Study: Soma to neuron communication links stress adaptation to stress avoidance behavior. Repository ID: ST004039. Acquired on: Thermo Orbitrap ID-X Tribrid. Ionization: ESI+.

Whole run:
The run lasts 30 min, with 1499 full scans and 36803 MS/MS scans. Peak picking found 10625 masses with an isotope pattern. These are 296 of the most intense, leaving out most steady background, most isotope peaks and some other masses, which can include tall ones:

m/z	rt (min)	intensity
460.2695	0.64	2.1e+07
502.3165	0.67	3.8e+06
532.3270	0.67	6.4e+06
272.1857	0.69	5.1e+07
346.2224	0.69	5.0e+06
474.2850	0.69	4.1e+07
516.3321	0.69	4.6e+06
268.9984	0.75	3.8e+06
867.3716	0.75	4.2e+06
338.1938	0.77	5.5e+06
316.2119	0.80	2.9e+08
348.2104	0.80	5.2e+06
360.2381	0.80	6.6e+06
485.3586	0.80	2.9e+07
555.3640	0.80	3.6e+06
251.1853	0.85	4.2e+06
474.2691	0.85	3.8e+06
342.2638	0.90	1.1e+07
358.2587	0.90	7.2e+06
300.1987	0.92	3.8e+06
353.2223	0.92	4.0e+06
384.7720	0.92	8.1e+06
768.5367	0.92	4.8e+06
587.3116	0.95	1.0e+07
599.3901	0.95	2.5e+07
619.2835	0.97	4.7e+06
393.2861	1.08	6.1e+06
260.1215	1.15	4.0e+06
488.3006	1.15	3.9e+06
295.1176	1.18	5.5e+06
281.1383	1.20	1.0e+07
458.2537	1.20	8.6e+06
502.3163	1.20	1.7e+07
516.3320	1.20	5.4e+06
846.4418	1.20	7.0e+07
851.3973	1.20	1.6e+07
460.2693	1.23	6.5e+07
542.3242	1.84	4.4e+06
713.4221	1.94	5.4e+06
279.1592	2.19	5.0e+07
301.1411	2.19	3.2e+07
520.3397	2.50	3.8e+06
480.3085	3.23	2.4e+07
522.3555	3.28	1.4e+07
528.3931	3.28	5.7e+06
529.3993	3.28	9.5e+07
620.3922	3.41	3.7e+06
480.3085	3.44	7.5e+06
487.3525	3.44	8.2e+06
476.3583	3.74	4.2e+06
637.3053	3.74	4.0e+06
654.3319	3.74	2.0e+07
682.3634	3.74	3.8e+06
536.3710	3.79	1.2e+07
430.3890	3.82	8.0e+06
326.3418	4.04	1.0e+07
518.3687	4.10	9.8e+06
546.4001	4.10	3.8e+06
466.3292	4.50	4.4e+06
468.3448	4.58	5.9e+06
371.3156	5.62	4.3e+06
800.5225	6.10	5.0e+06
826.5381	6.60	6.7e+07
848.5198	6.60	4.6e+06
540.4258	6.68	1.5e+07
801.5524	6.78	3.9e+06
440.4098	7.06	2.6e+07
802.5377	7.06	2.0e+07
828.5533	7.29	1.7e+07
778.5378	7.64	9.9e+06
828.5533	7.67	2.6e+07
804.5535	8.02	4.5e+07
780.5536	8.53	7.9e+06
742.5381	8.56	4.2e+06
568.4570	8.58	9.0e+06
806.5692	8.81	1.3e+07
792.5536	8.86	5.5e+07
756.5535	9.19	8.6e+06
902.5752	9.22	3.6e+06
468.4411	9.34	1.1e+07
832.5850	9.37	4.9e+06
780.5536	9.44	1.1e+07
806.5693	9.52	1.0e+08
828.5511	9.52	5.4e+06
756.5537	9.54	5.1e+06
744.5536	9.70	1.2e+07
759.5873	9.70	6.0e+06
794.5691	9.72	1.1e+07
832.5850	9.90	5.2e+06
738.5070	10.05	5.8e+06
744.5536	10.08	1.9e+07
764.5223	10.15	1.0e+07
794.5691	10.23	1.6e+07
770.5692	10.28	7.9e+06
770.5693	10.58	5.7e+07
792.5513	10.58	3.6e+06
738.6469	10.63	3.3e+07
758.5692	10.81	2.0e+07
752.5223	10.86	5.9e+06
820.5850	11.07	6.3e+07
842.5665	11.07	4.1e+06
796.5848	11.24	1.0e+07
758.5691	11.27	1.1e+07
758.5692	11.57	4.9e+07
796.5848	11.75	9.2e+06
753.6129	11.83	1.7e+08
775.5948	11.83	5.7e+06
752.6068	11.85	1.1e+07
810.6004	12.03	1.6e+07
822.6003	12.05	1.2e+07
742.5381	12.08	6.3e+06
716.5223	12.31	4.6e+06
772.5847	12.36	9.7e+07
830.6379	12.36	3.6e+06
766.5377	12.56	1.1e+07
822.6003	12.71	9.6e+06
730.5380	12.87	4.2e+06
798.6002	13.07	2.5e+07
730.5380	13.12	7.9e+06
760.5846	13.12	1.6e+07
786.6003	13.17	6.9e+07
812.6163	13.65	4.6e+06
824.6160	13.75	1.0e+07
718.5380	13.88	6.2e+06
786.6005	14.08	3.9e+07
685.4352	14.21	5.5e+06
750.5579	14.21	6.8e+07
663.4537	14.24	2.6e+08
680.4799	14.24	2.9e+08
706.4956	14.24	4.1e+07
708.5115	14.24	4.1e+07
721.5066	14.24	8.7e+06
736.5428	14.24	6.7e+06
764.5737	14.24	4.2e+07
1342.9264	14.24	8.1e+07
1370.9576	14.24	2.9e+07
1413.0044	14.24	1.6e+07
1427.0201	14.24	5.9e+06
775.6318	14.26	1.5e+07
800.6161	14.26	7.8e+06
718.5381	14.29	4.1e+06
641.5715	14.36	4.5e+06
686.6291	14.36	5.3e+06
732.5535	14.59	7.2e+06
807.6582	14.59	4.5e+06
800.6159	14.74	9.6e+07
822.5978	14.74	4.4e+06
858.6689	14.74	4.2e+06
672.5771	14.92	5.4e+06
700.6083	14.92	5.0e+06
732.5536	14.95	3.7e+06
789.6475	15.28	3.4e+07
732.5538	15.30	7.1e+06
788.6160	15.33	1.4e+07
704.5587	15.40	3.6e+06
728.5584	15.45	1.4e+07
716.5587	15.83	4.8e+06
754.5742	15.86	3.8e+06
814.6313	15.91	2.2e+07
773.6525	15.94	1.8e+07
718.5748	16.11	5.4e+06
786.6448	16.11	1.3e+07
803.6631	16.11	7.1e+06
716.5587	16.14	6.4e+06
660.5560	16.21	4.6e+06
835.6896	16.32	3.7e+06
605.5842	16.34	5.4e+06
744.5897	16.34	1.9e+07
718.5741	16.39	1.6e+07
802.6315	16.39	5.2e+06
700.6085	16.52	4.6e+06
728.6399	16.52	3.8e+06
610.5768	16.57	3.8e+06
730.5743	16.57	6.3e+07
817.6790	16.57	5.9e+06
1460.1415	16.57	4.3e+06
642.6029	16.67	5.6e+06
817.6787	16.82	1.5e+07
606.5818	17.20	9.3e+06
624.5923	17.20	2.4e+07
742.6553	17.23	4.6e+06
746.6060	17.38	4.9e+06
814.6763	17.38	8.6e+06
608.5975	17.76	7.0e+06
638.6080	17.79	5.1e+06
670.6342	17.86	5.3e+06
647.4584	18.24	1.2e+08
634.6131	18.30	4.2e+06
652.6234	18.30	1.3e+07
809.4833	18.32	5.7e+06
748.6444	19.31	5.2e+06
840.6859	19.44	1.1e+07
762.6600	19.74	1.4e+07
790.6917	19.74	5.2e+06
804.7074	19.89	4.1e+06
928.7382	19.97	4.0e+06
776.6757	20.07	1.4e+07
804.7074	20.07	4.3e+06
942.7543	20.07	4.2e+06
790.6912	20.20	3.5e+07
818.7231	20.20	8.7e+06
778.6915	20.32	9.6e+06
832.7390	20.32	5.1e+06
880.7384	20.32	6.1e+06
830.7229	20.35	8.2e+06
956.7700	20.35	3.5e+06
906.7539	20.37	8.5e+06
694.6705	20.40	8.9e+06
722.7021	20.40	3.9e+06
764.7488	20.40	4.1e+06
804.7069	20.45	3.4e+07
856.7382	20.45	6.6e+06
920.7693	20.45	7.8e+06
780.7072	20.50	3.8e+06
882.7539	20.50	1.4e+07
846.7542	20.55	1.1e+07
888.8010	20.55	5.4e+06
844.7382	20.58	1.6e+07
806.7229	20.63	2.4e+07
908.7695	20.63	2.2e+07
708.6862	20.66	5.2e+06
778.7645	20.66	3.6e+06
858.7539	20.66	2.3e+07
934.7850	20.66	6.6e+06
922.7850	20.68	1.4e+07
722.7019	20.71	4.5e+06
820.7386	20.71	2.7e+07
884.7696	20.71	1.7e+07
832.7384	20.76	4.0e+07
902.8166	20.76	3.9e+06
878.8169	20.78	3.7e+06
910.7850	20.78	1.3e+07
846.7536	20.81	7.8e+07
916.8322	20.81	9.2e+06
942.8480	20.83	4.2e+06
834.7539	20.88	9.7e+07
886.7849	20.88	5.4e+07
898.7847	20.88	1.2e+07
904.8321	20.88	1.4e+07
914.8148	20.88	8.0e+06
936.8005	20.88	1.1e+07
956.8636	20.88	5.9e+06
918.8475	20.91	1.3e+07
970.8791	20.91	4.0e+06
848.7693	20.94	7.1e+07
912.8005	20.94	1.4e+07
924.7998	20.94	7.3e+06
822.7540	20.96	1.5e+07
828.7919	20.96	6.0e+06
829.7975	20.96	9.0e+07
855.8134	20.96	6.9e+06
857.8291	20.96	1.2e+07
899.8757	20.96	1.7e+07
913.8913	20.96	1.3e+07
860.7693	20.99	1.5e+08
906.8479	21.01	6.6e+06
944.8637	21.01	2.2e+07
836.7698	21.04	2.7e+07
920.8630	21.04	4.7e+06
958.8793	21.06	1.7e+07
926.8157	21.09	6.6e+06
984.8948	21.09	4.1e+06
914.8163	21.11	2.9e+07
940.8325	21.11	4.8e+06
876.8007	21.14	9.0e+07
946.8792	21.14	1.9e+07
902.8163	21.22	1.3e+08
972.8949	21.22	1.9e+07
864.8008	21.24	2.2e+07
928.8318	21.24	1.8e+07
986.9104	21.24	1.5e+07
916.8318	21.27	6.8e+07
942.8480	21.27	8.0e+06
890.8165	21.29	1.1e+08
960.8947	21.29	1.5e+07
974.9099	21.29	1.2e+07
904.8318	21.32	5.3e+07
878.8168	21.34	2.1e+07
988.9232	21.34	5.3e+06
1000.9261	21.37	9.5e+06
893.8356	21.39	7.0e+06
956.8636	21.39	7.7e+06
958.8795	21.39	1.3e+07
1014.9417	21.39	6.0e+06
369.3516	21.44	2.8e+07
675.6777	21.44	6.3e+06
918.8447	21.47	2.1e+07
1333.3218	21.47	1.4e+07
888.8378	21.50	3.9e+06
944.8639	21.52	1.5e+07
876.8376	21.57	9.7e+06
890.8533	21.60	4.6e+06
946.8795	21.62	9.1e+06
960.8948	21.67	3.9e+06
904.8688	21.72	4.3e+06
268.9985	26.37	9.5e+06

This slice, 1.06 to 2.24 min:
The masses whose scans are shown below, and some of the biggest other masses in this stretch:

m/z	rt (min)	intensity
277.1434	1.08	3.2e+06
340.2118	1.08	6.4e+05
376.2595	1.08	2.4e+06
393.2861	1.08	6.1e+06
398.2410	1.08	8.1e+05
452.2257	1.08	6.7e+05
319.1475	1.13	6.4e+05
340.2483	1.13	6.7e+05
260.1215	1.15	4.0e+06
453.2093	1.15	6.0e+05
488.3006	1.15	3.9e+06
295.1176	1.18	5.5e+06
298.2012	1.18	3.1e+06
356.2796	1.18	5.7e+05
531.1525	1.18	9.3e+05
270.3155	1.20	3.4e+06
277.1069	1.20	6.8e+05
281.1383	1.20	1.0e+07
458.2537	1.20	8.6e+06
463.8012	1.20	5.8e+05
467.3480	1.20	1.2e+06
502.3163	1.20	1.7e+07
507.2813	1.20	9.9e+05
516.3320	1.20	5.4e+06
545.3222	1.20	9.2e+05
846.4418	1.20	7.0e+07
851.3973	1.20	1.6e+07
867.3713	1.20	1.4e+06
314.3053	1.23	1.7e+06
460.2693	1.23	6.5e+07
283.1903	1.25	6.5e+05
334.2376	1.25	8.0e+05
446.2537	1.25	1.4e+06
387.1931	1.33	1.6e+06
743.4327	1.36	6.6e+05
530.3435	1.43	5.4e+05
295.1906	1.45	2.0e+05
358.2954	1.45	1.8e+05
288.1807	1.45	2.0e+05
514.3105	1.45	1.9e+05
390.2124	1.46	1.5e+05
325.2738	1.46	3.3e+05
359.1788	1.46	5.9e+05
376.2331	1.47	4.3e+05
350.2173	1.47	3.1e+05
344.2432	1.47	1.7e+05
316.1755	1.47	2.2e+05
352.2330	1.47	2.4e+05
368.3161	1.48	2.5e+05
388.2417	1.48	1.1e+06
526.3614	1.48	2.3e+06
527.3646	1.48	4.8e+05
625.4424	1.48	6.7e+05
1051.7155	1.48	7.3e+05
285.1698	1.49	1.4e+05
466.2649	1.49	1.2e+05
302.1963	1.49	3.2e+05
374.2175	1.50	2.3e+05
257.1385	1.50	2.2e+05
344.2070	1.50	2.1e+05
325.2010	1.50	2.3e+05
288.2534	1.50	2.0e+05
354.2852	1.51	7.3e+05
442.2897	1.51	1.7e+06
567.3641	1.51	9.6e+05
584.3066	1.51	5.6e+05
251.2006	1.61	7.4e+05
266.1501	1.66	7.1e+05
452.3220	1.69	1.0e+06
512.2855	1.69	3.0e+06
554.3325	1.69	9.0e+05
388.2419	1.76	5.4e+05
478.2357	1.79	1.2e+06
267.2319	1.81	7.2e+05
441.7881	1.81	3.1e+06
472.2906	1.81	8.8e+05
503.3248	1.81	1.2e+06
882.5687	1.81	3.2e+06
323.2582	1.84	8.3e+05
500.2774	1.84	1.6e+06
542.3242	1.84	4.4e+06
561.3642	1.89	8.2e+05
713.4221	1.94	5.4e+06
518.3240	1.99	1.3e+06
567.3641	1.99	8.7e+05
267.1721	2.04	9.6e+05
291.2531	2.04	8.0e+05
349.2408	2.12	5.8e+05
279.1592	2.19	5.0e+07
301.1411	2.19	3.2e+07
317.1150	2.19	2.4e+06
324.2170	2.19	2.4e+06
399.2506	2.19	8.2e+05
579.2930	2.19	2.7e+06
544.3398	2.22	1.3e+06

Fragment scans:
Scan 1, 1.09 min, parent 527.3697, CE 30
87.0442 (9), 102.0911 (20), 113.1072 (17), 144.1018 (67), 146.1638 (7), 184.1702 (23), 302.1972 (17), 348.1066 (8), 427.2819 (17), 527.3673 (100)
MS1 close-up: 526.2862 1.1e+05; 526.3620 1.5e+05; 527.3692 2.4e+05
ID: Ion formula probably C28H51N2O7+. Estimated probability 0.78.
Peaks: 87.0442 C4H7O2+; 102.0911 C5H12NO+; 113.1072 C6H13N2+; 144.1018 C7H14NO2+; 184.1702 C11H22NO+; 527.3673 C28H51N2O7+ (precursor)

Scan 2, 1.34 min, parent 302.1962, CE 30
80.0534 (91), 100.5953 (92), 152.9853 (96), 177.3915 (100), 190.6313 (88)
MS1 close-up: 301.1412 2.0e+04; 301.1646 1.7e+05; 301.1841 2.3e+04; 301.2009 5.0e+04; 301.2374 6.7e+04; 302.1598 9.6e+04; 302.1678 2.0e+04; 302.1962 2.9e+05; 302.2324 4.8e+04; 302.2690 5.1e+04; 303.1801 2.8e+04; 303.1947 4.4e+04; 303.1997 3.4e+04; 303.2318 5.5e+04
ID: Ion formula probably C15H28NO5+. A better scan would help confirm this. Some main peaks are unassigned, so the spectrum may be mixed.

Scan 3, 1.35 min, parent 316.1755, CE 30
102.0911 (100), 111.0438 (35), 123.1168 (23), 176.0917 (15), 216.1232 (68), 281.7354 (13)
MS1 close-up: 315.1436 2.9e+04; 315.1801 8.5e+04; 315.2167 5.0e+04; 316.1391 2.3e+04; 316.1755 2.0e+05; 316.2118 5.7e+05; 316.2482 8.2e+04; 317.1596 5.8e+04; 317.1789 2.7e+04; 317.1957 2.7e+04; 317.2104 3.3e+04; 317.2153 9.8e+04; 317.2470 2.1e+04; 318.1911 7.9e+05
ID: Ion formula probably C15H26NO6+. Estimated probability 0.81. The spectrum may be mixed.
Peaks: 102.0911 C5H12NO+; 111.0438 C6H7O2+; 123.1168 C9H15+ (loss of C6H11NO6); 176.0917 C7H14NO4+ (loss of C8H12O2); 216.1232 C10H18NO4+ (loss of C5H8O2)

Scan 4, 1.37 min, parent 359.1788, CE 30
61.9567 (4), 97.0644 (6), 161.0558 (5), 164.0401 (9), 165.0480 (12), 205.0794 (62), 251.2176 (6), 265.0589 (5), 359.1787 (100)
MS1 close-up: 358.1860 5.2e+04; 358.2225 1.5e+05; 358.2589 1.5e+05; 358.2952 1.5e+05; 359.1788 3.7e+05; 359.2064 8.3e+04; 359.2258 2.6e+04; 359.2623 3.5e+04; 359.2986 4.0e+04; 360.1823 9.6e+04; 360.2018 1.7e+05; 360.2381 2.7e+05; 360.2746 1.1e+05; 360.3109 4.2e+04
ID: Candidate ion formulas, none certain: C20H27N2O2S+ 0.89. If right, neutral C20H26N2O2S, [M+H]+. Under C20H27N2O2S+: peaks explained: 205.0794 C11H13N2S+, 165.0480 C8H9N2S+, 97.0644 C6H9O+.

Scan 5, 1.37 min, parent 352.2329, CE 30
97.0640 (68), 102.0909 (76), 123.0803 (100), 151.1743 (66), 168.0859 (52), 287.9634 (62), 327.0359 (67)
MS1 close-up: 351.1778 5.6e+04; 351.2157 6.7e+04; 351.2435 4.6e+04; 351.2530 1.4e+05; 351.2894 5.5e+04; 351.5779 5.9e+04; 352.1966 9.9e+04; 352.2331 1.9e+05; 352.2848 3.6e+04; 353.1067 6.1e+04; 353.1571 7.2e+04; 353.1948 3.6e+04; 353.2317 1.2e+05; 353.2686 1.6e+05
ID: Ion formula probably C16H34NO7+. Estimated probability 0.51. The spectrum may be mixed.
Peaks: 97.0640 C6H9O+; 102.0909 C5H12NO+; 123.0803 C8H11O+; 168.0859 C5H14NO5+ (loss of C11H20O2)

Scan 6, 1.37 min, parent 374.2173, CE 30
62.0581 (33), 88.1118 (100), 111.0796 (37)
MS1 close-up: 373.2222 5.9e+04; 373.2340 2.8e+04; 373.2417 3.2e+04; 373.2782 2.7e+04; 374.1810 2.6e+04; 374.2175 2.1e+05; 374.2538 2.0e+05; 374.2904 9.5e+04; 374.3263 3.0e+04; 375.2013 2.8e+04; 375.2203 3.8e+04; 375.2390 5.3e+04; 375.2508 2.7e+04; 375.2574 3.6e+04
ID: Ion formula probably C18H32NO7+. A better scan would help confirm this. Estimated probability 0.85. The spectrum may be mixed.
Peaks: 88.1118 C5H14N+; 111.0796 C7H11O+

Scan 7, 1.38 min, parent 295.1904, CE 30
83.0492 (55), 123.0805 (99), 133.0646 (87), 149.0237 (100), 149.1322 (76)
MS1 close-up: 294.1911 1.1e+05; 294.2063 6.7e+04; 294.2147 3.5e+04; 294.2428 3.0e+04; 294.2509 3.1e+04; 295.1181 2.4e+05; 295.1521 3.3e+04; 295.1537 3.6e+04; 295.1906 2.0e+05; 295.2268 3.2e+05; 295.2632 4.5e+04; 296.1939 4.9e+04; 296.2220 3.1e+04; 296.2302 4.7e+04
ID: Composition C17H27O4+; not identified further. Estimated probability 0.95.
Peaks: 83.0492 C5H7O+; 123.0805 C8H11O+ (loss of C9H16O3); 133.0646 C9H9O+ (loss of C8H18O3); 149.0237 C8H5O3+; 149.1322 C11H17+ (loss of C6H10O4)

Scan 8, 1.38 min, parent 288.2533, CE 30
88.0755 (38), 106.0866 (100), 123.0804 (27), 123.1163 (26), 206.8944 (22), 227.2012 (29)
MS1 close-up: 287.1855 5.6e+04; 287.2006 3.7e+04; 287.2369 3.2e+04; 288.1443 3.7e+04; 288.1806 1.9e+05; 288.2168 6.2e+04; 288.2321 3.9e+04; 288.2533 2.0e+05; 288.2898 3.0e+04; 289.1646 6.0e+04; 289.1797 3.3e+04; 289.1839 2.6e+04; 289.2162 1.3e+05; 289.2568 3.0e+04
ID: Lauryl diethanolamide, CCCCCCCCCCCC(=O)N(CCO)CCO or a close isomer (C16H33NO3, [M+H]+). Estimated probability 0.95.
Peaks: 88.0755 C4H10NO+; 106.0866 C4H12NO2+ (loss of C12H22O); 123.0804 C8H11O+; 123.1163 C9H15+; 227.2012 C14H27O2+ (loss of C2H7NO)
Structure candidates for C16H33NO3 [M+H]+, most likely first: Lauryl diethanolamide, CCCCCCCCCCCC(=O)N(CCO)CCO (0.15); something else (0.85)

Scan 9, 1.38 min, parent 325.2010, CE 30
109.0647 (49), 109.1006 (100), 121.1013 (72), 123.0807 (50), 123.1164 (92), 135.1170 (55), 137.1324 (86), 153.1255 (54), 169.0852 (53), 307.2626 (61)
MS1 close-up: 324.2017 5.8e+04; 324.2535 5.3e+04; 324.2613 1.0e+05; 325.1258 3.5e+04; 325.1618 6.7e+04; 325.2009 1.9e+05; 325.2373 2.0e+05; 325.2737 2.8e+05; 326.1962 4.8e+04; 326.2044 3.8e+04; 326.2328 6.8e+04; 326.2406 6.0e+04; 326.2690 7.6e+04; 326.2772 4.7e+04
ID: Composition C18H29O5+; not identified further. Estimated probability 0.93.
Peaks: 109.0647 C7H9O+; 109.1006 C8H13+; 121.1013 C9H13+; 123.0807 C8H11O+; 123.1164 C9H15+; 135.1170 C10H15+ (loss of C8H14O5); 137.1324 C10H17+ (loss of C8H12O5); 169.0852 C9H13O3+ (loss of C9H16O2)

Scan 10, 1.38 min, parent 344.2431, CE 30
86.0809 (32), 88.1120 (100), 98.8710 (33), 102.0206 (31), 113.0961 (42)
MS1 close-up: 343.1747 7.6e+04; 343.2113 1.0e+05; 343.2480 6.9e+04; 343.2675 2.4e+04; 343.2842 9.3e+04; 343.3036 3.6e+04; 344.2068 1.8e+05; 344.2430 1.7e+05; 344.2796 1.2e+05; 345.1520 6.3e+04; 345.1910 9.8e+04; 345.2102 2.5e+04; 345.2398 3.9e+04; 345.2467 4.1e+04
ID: Ion formula probably C18H34NO5+. Estimated probability 0.68. The spectrum may be mixed.
Peaks: 88.1120 C5H14N+; 113.0961 C7H13O+

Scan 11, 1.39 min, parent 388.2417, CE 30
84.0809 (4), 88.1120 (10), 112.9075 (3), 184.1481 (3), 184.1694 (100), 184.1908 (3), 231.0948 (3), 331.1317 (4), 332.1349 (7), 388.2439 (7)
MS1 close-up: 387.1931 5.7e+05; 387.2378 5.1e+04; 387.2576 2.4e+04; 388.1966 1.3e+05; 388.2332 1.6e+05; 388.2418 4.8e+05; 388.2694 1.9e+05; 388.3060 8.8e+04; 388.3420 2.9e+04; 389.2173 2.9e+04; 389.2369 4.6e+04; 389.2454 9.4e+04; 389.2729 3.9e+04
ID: Candidate ion formulas, none certain: C22H34N3OS+ 0.86. If right, neutral C22H33N3OS, [M+H]+. Under C22H34N3OS+: fragments: 184.1694 C11H22NO+, 88.1120 C5H14N+. The spectrum may be mixed.

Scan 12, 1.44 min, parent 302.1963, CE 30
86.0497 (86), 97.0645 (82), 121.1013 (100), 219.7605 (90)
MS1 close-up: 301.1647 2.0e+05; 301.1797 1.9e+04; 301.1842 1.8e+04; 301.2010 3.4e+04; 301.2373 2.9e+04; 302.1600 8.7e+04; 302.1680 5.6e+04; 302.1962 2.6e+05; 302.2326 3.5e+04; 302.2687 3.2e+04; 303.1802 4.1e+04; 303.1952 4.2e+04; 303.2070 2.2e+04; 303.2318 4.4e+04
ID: Ion formula probably C15H28NO5+. Estimated probability 0.72.
Peaks: 97.0645 C6H9O+; 121.1013 C9H13+ (loss of C6H15NO5)

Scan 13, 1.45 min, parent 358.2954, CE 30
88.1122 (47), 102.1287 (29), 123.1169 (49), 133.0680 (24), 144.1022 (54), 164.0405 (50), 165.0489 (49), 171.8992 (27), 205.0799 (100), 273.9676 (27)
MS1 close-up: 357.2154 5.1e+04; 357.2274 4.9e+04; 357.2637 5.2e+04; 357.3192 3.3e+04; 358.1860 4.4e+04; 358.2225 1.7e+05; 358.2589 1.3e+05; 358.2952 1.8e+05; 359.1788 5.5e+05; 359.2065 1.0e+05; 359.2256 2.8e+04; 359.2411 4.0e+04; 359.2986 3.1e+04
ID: Composition C20H40NO4+; not identified further. A better scan would help confirm this. Some main peaks are unassigned, so the spectrum may be mixed. The spectrum may be mixed.

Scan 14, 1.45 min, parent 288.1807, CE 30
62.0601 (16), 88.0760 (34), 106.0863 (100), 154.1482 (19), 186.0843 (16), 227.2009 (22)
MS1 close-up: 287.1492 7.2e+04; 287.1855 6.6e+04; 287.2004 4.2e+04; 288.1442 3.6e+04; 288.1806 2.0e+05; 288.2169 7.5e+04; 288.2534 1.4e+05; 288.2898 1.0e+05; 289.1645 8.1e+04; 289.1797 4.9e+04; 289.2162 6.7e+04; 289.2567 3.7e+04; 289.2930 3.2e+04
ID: Composition C14H26NO5+; not identified further. A better scan would help confirm this. Estimated probability 0.94. The spectrum may be mixed.
Peaks: 62.0601 C2H8NO+; 88.0760 C4H10NO+; 106.0863 C4H12NO2+ (loss of C10H14O3)

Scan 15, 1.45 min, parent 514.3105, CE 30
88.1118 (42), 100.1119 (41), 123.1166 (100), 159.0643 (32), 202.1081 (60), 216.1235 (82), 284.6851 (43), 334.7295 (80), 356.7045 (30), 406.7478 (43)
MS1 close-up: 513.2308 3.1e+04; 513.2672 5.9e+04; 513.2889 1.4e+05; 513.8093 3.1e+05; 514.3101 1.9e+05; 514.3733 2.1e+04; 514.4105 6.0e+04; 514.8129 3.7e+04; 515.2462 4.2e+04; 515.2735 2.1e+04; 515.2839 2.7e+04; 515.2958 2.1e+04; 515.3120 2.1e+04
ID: Low-mass fragments fit 123.1166 C9H15+, 100.1119 C6H14N+, 88.1118 C5H14N+. The spectrum may be mixed.

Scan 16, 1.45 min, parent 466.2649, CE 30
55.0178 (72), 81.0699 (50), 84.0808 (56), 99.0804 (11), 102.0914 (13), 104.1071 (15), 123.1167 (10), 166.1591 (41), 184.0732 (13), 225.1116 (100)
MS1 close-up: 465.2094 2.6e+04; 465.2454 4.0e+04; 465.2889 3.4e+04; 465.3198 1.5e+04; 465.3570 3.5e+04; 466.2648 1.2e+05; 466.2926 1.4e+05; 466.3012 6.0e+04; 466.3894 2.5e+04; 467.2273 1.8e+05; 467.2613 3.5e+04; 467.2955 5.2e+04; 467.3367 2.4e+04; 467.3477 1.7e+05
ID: Candidate ion formulas, none certain: C21H40NO10+ 0.90. Under C21H40NO10+: peaks explained: 225.1116 C12H17O4+, 166.1591 C11H20N+, 123.1167 C9H15+, 99.0804 C6H11O+, 81.0699 C6H9+, 55.0178 C3H3O+. The spectrum may be mixed.

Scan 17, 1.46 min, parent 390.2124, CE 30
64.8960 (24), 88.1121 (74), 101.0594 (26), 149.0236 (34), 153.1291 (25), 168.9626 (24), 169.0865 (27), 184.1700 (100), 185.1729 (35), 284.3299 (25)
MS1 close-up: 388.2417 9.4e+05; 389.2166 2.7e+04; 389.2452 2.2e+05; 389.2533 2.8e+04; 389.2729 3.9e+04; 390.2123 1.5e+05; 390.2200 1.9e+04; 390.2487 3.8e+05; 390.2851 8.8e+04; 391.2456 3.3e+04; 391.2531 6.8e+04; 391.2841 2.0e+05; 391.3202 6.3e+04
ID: Ion formula probably C18H32NO8+. A better scan would help confirm this. Estimated probability 0.80. The spectrum may be mixed.
Peaks: 101.0594 C5H9O2+; 149.0236 C8H5O3+; 169.0865 C9H13O3+; 184.1700 C11H22NO+

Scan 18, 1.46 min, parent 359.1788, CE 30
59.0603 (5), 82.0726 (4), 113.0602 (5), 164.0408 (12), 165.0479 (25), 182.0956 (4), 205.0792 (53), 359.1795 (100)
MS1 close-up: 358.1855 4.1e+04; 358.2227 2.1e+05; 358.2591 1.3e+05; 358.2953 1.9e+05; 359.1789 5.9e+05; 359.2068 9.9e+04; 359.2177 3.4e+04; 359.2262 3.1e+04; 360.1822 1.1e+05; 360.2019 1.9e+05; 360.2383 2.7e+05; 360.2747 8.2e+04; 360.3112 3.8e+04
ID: Candidate ion formulas, none certain: C20H27N2O2S+ 0.36. Low-mass fragments fit 59.0603 C2H7N2+.

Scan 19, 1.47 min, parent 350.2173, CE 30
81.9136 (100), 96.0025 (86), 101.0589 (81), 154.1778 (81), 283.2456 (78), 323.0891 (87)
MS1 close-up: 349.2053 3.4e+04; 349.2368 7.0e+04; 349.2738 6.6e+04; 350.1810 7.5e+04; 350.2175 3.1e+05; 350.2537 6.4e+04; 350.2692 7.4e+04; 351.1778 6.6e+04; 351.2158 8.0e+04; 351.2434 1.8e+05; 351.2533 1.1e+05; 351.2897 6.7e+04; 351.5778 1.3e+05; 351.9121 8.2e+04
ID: Ion formula probably C16H32NO7+. A better scan would help confirm this. Some main peaks are unassigned, so the spectrum may be mixed.

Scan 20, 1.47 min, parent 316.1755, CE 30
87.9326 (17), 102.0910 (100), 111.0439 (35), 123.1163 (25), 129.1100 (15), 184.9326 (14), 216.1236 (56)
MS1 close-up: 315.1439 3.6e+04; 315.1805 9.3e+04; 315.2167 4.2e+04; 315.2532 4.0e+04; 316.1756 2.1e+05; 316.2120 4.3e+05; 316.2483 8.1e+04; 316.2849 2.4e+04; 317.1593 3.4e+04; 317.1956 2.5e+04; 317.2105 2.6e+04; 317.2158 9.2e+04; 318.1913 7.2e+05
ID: Ion formula probably C15H26NO6+. Estimated probability 0.81. The spectrum may be mixed.
Peaks: 102.0910 C5H12NO+; 111.0439 C6H7O2+; 123.1163 C9H15+ (loss of C6H11NO6); 216.1236 C10H18NO4+ (loss of C5H8O2)

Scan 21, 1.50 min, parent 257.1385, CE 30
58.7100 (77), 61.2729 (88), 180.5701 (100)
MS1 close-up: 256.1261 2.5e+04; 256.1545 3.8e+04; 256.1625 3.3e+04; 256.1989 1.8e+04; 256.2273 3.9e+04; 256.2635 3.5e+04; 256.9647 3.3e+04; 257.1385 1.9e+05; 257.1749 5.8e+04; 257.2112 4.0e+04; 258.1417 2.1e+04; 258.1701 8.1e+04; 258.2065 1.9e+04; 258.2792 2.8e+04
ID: Ion formula probably C13H21O5+. A better scan would help confirm this. Some main peaks are unassigned, so the spectrum may be mixed. The spectrum may be mixed.

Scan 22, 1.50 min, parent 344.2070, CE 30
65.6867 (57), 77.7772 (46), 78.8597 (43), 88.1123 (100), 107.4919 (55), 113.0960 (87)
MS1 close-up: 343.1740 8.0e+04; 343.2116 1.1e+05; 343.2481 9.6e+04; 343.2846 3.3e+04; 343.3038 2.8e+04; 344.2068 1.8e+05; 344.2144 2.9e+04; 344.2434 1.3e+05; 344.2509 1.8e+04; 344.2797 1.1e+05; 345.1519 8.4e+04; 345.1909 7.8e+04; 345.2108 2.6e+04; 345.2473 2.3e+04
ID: Ion formula probably C17H30NO6+. A better scan would help confirm this. Some main peaks are unassigned, so the spectrum may be mixed. The spectrum may be mixed.

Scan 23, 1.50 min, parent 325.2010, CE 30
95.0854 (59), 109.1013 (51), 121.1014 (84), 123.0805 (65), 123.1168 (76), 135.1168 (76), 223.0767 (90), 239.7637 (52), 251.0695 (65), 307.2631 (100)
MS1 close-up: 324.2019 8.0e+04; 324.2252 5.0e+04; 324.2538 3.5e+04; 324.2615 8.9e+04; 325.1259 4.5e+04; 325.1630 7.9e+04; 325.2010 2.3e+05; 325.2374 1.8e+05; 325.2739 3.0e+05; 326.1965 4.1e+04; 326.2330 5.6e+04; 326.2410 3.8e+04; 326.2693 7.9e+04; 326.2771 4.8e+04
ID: Ion C18H29O5+, likely [M+H]+ of C18H28O5; structure open. A better scan would help confirm this. Estimated probability 0.73. The spectrum may be mixed.
Peaks: 95.0854 C7H11+; 109.1013 C8H13+; 121.1014 C9H13+; 123.0805 C8H11O+; 123.1168 C9H15+; 135.1168 C10H15+ (loss of C8H14O5)
Structure candidates for C18H28O5 [M+H]+, most likely first: Hymeglusin, CC(=CC(=O)O)C=C(C)CC(C)CCCCC1OC(=O)C1CO (0.21); CC(C)=CCCC(C)=CCCC(C)=CCOC(C(=O)O)C(=O)O (0.05); CC1CCC(O)(C(C)C)C2C=C(COC(=O)CC(=O)O)CCC12 (0.03); something else (0.71)

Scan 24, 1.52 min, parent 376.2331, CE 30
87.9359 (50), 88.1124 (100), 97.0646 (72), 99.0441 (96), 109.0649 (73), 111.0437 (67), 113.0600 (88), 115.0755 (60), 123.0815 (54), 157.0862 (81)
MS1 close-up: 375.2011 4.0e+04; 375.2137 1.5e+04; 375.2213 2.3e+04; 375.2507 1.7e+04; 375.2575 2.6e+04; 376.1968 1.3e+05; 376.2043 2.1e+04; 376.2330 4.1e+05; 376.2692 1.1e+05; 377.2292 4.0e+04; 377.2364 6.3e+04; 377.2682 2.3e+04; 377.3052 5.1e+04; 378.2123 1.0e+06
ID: Ion formula probably C18H34NO7+. Estimated probability 0.67.
Peaks: 88.1124 C5H14N+; 97.0646 C6H9O+; 99.0441 C5H7O2+; 109.0649 C7H9O+; 111.0437 C6H7O2+; 113.0600 C6H9O2+; 115.0755 C6H11O2+; 157.0862 C8H13O3+

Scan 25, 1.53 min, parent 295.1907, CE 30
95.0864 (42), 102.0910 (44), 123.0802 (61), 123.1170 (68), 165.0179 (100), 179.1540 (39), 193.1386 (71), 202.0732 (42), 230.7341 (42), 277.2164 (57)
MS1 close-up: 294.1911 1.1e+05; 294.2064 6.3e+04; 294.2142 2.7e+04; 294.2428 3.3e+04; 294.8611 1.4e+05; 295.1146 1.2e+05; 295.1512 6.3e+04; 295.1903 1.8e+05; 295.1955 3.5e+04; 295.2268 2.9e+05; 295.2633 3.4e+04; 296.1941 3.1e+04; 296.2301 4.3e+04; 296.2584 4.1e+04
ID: Composition C17H27O4+; not identified further. A better scan would help confirm this. Some main peaks are unassigned, so the spectrum may be mixed. The spectrum may be mixed.

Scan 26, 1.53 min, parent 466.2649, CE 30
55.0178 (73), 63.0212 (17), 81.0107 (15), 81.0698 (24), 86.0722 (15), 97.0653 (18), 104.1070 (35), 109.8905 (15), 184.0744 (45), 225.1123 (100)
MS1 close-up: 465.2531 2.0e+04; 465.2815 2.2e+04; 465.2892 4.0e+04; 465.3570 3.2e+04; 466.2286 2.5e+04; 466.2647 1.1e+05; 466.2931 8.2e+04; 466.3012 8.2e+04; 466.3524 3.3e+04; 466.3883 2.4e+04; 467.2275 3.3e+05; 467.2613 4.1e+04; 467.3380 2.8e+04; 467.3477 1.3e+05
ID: Low-mass fragments fit 104.1070 C5H14NO+, 81.0698 C6H9+, 55.0178 C3H3O+. Often a marker: 104.1070 (choline); isomers are possible. The spectrum may be mixed.

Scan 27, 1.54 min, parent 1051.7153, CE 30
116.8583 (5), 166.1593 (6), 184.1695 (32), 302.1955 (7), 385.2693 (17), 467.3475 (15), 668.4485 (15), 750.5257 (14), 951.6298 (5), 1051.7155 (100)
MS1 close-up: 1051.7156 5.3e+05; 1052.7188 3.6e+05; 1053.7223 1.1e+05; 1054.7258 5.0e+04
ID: Low-mass fragments fit 166.1593 C11H20N+.

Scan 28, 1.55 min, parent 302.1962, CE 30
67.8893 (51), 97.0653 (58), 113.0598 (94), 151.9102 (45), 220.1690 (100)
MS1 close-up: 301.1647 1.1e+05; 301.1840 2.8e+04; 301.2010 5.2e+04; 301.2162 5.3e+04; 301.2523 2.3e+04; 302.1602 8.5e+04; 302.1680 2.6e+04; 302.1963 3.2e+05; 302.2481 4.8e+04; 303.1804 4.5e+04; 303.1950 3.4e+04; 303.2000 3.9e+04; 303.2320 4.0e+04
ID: Composition C15H28NO5+; not identified further. Estimated probability 0.96.
Peaks: 97.0653 C6H9O+; 113.0598 C6H9O2+ (loss of C9H19NO3); 220.1690 C14H22NO+

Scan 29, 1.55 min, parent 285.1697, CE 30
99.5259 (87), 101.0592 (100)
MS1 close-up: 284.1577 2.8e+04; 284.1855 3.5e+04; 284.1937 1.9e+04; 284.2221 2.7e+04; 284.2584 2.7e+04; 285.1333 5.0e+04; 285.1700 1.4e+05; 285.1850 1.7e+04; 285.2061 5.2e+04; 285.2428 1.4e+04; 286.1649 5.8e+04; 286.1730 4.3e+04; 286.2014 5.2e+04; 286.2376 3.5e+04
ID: Ion formula probably C15H25O5+. This ion alone may not settle the call. Estimated probability 0.81.
Peaks: 101.0592 C5H9O2+ (loss of C10H16O3)

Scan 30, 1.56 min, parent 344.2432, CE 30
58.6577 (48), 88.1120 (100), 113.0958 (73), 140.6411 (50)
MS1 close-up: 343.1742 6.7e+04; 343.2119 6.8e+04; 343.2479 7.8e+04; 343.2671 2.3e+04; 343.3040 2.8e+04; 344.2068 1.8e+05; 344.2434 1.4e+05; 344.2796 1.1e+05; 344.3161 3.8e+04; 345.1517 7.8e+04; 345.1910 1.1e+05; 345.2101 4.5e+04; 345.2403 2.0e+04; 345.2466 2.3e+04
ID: Ion formula probably C18H34NO5+. A better scan would help confirm this. Estimated probability 0.85. The spectrum may be mixed.
Peaks: 88.1120 C5H14N+; 113.0958 C7H13O+

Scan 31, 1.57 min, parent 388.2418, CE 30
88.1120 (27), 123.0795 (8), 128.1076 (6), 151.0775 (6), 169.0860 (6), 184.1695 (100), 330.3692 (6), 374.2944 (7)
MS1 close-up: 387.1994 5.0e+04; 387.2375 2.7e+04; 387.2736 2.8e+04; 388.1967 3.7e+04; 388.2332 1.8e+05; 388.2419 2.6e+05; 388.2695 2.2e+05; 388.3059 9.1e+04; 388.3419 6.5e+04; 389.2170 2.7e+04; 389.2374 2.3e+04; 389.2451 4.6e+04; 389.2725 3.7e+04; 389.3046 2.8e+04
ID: Candidate ion formulas, none certain: C22H34N3OS+ 0.57. If right, neutral C22H33N3OS, [M+H]+. Under C22H34N3OS+: fragment formulas: 184.1695 C11H22NO+, 128.1076 C7H14NO+, 123.0795 C8H11O+, 88.1120 C5H14N+. The spectrum may be mixed.

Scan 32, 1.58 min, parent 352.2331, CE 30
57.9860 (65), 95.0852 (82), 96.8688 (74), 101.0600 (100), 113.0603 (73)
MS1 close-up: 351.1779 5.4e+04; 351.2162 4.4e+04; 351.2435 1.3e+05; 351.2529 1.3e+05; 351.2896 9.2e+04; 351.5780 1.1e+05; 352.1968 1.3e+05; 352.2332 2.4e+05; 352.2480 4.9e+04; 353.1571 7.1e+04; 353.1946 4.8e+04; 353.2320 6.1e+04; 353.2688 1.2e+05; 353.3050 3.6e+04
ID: Ion formula probably C16H34NO7+. A better scan would help confirm this. Estimated probability 0.86. The spectrum may be mixed.
Peaks: 95.0852 C7H11+; 101.0600 C5H9O2+; 113.0603 C6H9O2+

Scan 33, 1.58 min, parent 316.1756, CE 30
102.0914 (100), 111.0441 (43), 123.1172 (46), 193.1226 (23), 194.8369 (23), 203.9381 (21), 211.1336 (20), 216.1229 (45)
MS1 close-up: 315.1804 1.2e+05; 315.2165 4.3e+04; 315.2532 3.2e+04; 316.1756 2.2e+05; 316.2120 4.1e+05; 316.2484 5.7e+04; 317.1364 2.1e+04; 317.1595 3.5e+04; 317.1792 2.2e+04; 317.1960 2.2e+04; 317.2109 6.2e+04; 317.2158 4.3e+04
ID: Ion formula probably C15H26NO6+. Estimated probability 0.81. The spectrum may be mixed.
Peaks: 102.0914 C5H12NO+; 111.0441 C6H7O2+; 123.1172 C9H15+ (loss of C6H11NO6); 193.1226 C12H17O2+ (loss of C3H9NO4); 216.1229 C10H18NO4+ (loss of C5H8O2)

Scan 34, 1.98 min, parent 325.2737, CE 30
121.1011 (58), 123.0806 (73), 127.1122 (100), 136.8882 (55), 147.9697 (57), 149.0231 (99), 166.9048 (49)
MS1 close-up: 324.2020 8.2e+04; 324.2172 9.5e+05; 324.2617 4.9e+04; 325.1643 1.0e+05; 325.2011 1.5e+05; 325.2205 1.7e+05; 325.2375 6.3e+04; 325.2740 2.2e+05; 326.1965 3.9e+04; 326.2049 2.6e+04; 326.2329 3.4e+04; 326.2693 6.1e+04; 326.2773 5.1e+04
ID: Ion formula probably C20H37O3+. A better scan would help confirm this. The spectrum may be mixed.

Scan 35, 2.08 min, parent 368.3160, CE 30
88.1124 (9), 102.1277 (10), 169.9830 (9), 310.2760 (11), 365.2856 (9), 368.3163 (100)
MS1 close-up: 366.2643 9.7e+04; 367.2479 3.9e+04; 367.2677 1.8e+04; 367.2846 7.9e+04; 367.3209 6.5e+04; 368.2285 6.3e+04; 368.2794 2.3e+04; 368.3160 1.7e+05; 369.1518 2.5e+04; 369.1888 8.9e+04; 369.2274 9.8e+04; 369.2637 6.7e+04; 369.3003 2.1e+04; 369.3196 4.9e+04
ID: Composition C22H42NO3+; not identified further. A better scan would help confirm this.

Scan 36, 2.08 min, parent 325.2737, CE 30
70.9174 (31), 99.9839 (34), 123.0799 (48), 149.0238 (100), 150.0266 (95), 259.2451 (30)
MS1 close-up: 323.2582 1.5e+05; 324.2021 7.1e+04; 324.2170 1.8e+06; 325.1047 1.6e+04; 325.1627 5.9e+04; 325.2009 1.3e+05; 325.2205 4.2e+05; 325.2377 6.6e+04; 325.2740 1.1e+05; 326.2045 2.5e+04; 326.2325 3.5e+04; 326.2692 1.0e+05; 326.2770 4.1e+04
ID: Ion formula probably C20H37O3+. A better scan would help confirm this. Some main peaks are unassigned, so the spectrum may be mixed. The spectrum may be mixed.

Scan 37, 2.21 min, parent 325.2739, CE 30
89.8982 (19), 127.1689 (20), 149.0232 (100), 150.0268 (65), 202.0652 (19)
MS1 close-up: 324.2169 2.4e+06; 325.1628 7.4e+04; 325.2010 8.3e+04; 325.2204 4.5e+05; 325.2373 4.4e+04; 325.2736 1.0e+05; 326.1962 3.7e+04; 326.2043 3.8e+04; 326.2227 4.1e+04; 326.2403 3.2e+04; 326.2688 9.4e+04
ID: Ion formula probably C20H37O3+. A better scan would help confirm this. The spectrum may be mixed.

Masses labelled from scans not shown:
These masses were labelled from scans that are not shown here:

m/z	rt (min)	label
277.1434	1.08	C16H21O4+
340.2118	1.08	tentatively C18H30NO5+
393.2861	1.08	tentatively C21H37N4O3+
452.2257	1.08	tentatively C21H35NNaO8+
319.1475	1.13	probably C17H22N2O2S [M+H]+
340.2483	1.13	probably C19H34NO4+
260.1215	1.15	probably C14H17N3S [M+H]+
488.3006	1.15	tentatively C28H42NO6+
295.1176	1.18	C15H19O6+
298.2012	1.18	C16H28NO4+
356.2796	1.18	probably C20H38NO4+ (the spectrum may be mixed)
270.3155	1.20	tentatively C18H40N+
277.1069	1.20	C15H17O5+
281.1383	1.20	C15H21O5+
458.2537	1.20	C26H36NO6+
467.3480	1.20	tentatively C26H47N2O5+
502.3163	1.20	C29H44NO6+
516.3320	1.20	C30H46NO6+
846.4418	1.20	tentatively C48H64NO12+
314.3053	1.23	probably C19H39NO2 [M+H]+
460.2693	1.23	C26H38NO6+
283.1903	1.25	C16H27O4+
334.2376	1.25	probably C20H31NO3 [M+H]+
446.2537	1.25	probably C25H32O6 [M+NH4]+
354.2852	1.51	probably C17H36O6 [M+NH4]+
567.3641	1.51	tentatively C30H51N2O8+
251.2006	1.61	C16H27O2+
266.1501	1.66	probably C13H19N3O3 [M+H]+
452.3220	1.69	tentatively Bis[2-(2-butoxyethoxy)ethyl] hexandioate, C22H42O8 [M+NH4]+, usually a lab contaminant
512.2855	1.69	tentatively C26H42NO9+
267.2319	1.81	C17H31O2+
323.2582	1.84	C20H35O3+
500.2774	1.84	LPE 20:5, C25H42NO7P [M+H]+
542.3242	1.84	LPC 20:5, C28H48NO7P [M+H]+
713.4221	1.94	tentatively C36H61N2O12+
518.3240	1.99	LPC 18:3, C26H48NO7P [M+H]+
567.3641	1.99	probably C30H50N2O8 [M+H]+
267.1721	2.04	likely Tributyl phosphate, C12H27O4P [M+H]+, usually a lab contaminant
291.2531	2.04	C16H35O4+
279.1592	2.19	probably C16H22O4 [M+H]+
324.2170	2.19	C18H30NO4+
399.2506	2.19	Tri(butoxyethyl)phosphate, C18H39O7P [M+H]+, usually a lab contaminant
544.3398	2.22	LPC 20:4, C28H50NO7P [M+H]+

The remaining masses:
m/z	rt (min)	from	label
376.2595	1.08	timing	probably [M+H]+ of the molecule that gives 393.2861 (tentatively C21H33N3O3)
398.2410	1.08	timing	probably [M+Na]+ of the molecule that gives 393.2861 (tentatively C21H33N3O3)
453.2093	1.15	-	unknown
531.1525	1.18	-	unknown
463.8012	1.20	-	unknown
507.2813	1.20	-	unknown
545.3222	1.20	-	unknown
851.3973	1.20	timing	probably [M+Na]+ of the molecule that gives 846.4418 (tentatively C48H60O12)
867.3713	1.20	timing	probably [M+K]+ of the molecule that gives 846.4418 (tentatively C48H60O12)
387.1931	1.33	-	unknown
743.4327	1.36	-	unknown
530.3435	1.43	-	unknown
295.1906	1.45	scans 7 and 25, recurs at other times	C17H27O4+ (perhaps background, or a peak's tail)
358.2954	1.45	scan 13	probably C20H40NO4+ (the spectrum may be mixed)
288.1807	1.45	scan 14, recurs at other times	probably C14H26NO5+ (the spectrum may be mixed) (perhaps background, or a peak's tail)
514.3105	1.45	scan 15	unknown
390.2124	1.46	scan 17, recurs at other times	tentatively C18H32NO8+ (the spectrum may be mixed) (perhaps background, or a peak's tail)
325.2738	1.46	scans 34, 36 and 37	tentatively C20H37O3+ (the spectrum may be mixed)
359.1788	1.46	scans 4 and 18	unknown
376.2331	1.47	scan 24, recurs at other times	tentatively C18H34NO7+ (perhaps background, or a peak's tail)
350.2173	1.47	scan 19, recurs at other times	tentatively C16H32NO7+ (the spectrum may be mixed) (perhaps background, or a peak's tail)
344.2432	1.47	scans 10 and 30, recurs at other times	tentatively C18H34NO5+ (the spectrum may be mixed) (perhaps background, or a peak's tail)
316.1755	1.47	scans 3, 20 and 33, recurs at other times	tentatively C15H26NO6+ (the spectrum may be mixed) (perhaps background, or a peak's tail)
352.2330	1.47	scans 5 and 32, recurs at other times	tentatively C16H34NO7+ (the spectrum may be mixed) (perhaps background, or a peak's tail)
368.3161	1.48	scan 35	probably C22H42NO3+
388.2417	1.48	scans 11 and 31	unknown
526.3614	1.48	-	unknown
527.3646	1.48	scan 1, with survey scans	probably an isotope peak of 526.3614, and not the ion that its scan alone suggests
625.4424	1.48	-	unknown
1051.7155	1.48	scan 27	unknown
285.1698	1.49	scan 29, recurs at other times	tentatively C15H25O5+ (perhaps background, or a peak's tail)
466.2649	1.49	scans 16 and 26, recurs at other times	unknown (perhaps background, or a peak's tail)
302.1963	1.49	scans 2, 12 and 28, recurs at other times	tentatively C15H28NO5+ (the spectrum may be mixed) (perhaps background, or a peak's tail)
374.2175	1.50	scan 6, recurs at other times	tentatively C18H32NO7+ (the spectrum may be mixed) (perhaps background, or a peak's tail)
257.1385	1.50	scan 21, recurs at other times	tentatively C13H21O5+ (the spectrum may be mixed) (perhaps background, or a peak's tail)
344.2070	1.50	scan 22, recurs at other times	tentatively C17H30NO6+ (the spectrum may be mixed) (perhaps background, or a peak's tail)
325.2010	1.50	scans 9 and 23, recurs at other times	probably C18H28O5 [M+H]+ (the spectrum may be mixed) (perhaps background, or a peak's tail)
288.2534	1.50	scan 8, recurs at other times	Lauryl diethanolamide or an isomer, C16H33NO3 [M+H]+, usually a lab contaminant (perhaps background, or a peak's tail)
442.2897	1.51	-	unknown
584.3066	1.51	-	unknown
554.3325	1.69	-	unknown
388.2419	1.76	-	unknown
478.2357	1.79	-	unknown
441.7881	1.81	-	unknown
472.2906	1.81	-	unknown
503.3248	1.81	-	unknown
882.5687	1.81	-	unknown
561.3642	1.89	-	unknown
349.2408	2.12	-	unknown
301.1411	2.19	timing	probably [M+Na]+ of the molecule that gives 279.1592 (C16H22O4)
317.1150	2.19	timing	probably [M+K]+ of the molecule that gives 279.1592 (C16H22O4)
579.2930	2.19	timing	probably [2M+Na]+ of the molecule that gives 279.1592 (C16H22O4)

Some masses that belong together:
- At 1.08 min, 3 masses probably come from one molecule, C21H33N3O3: 393.2861 [M+NH4]+, 376.2595 [M+H]+ and 398.2410 [M+Na]+.
- At 1.20 min, 3 masses probably come from one molecule, C48H60O12: 846.4418 [M+NH4]+, 851.3973 [M+Na]+ and 867.3713 [M+K]+.
- At 2.19 min, 4 masses probably come from one molecule, C16H22O4: 279.1592 [M+H]+, 301.1411 [M+Na]+, 317.1150 [M+K]+ and 579.2930 [2M+Na]+.